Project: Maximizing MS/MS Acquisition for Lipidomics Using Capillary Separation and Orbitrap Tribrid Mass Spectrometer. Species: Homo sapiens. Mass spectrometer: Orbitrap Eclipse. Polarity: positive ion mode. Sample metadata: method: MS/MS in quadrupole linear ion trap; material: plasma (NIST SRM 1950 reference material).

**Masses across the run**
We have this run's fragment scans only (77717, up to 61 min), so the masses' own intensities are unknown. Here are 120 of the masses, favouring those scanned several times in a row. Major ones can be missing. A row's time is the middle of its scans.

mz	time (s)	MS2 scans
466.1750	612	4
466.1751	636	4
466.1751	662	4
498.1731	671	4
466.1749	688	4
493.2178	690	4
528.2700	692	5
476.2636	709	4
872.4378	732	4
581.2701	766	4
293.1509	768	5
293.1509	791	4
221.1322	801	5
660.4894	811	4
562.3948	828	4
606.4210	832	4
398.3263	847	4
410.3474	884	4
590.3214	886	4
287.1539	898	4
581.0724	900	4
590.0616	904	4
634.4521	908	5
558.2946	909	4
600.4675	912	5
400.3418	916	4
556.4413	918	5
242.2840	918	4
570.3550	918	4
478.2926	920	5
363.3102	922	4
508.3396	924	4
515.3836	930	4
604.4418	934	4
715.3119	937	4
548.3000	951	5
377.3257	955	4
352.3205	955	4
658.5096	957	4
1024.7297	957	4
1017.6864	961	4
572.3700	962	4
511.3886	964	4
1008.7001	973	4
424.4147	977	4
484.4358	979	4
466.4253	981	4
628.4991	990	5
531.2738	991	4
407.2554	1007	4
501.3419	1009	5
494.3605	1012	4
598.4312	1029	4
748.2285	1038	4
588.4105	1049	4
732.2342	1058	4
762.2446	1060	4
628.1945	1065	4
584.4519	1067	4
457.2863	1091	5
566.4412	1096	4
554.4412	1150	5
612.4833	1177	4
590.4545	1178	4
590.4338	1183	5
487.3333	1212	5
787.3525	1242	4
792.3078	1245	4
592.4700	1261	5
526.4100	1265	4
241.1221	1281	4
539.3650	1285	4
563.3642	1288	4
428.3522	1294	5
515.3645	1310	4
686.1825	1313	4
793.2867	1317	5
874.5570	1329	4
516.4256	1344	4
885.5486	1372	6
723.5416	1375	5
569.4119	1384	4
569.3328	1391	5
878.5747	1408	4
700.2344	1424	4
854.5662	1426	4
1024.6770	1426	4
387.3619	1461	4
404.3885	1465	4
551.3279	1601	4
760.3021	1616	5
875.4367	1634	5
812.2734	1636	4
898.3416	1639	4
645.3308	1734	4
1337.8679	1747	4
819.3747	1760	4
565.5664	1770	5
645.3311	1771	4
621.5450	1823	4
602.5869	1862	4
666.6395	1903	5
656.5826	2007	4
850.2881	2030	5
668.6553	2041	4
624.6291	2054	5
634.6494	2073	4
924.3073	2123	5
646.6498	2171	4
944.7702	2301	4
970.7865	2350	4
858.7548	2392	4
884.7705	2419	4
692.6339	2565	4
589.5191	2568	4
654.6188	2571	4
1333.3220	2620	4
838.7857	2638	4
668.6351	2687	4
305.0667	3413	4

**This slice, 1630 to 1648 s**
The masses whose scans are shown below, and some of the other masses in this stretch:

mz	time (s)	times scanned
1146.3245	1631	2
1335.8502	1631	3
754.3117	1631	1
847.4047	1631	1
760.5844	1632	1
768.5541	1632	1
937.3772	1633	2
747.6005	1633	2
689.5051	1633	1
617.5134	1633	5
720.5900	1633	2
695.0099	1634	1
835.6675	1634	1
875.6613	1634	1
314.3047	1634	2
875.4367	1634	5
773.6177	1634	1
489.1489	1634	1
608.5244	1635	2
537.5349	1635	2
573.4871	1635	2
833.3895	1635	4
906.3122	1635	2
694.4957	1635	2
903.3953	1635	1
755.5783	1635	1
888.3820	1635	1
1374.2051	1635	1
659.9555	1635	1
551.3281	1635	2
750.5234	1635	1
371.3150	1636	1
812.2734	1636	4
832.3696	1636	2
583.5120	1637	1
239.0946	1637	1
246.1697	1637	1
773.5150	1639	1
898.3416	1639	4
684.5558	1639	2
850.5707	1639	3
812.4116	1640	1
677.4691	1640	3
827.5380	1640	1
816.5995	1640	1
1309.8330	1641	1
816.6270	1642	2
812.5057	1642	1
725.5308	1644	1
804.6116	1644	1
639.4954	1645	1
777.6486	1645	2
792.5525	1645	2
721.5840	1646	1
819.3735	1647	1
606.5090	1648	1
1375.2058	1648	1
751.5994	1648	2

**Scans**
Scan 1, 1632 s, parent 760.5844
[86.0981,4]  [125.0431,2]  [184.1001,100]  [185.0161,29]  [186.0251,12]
Composition C42H83NO8P+; not identified further. Estimated probability 0.97. Likely class: Glycerophospholipids.

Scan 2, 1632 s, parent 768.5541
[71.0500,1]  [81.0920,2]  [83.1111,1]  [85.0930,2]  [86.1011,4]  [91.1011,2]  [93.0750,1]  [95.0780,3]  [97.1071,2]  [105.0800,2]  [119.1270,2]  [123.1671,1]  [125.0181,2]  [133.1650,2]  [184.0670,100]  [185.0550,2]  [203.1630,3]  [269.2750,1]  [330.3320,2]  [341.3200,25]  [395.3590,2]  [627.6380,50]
Composition C43H79NO8P+; not identified further. Some main peaks are unassigned, so the spectrum may be mixed.

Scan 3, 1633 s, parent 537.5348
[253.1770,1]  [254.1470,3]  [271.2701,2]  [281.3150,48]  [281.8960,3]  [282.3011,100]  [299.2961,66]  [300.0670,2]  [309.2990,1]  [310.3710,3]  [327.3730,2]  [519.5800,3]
Composition C34H69N2O2+; not identified further. This scan alone may not settle the call.

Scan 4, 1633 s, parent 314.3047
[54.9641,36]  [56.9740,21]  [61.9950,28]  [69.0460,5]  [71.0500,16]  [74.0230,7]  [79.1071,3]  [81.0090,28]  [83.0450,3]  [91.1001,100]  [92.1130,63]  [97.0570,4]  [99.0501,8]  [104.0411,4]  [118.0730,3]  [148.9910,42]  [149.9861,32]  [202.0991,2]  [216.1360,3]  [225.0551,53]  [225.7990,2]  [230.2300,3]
Tentative composition C19H40NO2+. This scan alone may not settle the call. Some main peaks are unassigned, so the spectrum may be mixed.

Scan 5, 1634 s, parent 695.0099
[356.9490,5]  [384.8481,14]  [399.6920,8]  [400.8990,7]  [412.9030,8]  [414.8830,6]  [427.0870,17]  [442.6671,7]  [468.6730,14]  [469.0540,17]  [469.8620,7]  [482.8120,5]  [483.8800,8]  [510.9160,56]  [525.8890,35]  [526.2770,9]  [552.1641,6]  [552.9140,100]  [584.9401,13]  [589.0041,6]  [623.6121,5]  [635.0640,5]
Likely inorganic or metal-containing ion. Estimated probability 0.65.

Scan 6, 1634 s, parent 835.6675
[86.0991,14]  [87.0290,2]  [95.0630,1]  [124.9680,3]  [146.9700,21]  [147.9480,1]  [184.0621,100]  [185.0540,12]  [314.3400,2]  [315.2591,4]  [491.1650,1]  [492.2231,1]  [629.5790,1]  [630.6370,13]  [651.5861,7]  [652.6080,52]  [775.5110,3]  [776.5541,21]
Tentative composition C49H92N2O6P+. This scan alone may not settle the call.

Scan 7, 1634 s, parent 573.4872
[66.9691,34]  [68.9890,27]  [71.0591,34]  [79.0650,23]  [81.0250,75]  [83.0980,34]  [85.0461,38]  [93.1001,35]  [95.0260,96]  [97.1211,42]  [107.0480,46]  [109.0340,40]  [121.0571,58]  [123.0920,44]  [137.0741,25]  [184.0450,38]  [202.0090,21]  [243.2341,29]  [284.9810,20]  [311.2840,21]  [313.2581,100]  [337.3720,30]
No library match. No formula scored well.

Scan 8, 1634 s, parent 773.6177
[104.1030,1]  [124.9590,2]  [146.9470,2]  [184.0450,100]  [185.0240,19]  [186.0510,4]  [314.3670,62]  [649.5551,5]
Tentative composition C43H86N2O7P+. This scan alone may not settle the call.

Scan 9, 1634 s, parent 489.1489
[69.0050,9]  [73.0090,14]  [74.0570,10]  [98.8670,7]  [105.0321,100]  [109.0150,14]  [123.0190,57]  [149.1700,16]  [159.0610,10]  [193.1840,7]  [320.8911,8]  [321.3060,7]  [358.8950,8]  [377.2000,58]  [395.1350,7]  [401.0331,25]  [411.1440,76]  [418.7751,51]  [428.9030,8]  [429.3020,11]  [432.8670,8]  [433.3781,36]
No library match. No formula scored well.

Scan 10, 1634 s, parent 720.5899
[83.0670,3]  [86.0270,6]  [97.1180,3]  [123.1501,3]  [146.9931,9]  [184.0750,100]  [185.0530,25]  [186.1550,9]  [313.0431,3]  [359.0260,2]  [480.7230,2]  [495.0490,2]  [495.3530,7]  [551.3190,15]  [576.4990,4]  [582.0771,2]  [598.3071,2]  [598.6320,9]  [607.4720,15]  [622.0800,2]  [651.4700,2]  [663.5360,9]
Probably PC O-32:0, C40H82NO7P, as [M+H]+. Estimated probability 0.74.
Annotated peaks: 184.0750 C12H10NO+

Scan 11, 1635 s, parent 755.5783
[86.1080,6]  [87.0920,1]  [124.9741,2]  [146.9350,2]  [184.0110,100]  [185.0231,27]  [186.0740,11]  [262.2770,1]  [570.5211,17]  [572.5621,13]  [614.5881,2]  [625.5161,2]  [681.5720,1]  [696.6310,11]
Tentative composition C43H81NO7P+. What was isolated is the M+1 isotope of that ion.

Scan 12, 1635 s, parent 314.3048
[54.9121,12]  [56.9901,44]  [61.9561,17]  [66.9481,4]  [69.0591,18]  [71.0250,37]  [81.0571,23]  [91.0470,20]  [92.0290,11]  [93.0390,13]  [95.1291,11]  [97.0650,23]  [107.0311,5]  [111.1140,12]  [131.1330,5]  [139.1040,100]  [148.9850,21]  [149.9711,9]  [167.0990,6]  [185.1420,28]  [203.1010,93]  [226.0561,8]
Tentative composition C19H40NO2+. This scan alone may not settle the call. Some main peaks are unassigned, so the spectrum may be mixed.

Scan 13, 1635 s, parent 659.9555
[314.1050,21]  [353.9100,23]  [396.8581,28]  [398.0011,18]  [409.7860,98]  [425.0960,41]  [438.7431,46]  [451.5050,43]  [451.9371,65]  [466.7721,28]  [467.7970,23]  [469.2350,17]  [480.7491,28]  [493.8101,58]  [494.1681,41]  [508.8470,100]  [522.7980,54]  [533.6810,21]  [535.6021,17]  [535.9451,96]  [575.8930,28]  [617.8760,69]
Likely inorganic or metal-containing ion. Estimated probability 0.65.

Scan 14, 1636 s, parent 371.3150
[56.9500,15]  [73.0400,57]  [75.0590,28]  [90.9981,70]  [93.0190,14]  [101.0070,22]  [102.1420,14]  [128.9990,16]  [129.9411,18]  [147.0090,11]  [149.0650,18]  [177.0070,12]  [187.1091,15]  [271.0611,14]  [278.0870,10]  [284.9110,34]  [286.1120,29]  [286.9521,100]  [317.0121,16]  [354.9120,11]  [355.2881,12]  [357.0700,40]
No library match. No formula scored well.

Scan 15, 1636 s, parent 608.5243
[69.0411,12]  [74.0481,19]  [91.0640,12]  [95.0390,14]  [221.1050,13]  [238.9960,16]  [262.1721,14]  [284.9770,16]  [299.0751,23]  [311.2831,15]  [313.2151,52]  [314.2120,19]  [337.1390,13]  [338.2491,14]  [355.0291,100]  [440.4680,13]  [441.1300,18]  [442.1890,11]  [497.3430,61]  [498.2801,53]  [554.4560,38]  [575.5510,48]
Tentative composition C37H70NO5+. Some main peaks are unassigned, so the spectrum may be mixed.

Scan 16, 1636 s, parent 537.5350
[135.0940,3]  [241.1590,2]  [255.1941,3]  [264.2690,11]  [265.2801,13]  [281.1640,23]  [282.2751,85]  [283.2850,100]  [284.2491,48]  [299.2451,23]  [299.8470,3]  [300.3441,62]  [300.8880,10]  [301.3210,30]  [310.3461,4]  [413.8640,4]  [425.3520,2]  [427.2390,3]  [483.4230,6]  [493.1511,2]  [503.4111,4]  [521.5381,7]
Tentative composition C34H69N2O2+.

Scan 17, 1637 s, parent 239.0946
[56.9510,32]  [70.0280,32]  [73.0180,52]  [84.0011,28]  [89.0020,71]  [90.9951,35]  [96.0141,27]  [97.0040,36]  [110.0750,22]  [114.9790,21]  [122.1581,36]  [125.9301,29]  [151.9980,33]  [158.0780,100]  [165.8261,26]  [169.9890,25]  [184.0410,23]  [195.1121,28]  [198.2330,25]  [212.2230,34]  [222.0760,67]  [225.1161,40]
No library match. No formula scored well.

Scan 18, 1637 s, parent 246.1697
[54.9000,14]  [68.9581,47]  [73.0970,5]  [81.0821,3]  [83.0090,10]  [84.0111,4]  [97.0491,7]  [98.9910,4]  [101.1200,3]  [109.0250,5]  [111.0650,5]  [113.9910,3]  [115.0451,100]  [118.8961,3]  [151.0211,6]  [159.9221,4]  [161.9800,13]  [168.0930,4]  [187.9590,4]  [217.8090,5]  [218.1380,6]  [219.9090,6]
Composition C12H24NO4+; not identified further. This scan alone may not settle the call. Some main peaks are unassigned, so the spectrum may be mixed.

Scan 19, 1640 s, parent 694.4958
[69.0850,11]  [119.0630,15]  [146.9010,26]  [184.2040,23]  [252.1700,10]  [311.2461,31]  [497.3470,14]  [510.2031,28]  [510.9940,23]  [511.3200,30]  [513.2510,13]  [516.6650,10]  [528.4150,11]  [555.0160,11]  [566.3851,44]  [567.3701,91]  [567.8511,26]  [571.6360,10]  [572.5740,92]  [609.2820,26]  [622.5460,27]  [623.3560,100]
Tentative composition C43H69NO4P+. This ion alone may not settle the call. Some main peaks are unassigned, so the spectrum may be mixed.

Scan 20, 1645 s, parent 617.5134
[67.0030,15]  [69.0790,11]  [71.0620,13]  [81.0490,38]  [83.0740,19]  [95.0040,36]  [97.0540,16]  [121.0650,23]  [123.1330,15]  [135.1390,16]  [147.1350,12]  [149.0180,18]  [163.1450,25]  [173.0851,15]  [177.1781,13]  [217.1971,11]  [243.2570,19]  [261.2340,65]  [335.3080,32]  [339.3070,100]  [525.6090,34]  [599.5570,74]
Tentative composition C39H69O5+.

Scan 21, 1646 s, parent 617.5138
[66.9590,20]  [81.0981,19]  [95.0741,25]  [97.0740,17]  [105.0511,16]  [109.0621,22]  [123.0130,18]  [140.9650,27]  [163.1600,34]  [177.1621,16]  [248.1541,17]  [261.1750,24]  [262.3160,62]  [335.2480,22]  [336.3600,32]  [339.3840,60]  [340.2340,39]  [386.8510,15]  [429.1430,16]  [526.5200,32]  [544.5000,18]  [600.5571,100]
Composition C39H69O5+; not identified further. This scan alone may not settle the call. Some main peaks are unassigned, so the spectrum may be mixed.

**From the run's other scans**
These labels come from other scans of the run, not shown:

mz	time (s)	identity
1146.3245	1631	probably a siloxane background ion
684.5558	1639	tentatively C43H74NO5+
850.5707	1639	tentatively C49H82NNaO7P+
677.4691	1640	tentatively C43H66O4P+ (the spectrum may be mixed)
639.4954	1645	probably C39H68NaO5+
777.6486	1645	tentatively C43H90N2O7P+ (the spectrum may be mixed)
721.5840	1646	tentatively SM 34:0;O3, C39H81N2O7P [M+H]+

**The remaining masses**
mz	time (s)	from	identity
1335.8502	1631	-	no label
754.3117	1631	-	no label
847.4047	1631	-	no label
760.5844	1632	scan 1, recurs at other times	C42H83NO8P+ (perhaps background, or a peak's tail)
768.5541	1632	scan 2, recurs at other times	probably C43H79NO8P+ (the spectrum may be mixed) (perhaps background, or a peak's tail)
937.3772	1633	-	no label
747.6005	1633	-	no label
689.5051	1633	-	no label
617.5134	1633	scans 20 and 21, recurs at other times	tentatively C39H69O5+ (perhaps background, or a peak's tail)
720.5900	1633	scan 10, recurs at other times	likely PC O-32:0, C40H82NO7P [M+H]+ (perhaps background, or a peak's tail)
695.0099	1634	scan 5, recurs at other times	probably an inorganic or metal-containing ion (perhaps background, or a peak's tail)
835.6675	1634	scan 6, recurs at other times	tentatively C49H92N2O6P+ (perhaps background, or a peak's tail)
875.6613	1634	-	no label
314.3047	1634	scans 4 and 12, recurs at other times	tentatively C19H40NO2+ (the spectrum may be mixed) (perhaps background, or a peak's tail)
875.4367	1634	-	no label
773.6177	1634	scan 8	tentatively C43H86N2O7P+
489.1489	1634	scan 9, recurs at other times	no label (perhaps background, or a peak's tail)
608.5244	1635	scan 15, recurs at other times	tentatively C37H70NO5+ (the spectrum may be mixed) (perhaps background, or a peak's tail)
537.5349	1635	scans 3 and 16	probably C34H69N2O2+
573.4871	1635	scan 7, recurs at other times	no label (perhaps background, or a peak's tail)
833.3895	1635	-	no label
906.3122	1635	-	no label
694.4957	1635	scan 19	tentatively C43H69NO4P+ (the spectrum may be mixed)
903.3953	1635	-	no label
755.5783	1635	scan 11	perhaps an isotope peak of C43H81NO7P+
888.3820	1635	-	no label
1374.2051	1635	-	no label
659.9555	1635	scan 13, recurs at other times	probably an inorganic or metal-containing ion (perhaps background, or a peak's tail)
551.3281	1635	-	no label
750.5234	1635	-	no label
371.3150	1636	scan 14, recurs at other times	no label (perhaps background, or a peak's tail)
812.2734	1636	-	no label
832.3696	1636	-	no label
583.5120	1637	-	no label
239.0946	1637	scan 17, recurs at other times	no label (perhaps background, or a peak's tail)
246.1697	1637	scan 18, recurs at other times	probably C12H24NO4+ (the spectrum may be mixed) (perhaps background, or a peak's tail)
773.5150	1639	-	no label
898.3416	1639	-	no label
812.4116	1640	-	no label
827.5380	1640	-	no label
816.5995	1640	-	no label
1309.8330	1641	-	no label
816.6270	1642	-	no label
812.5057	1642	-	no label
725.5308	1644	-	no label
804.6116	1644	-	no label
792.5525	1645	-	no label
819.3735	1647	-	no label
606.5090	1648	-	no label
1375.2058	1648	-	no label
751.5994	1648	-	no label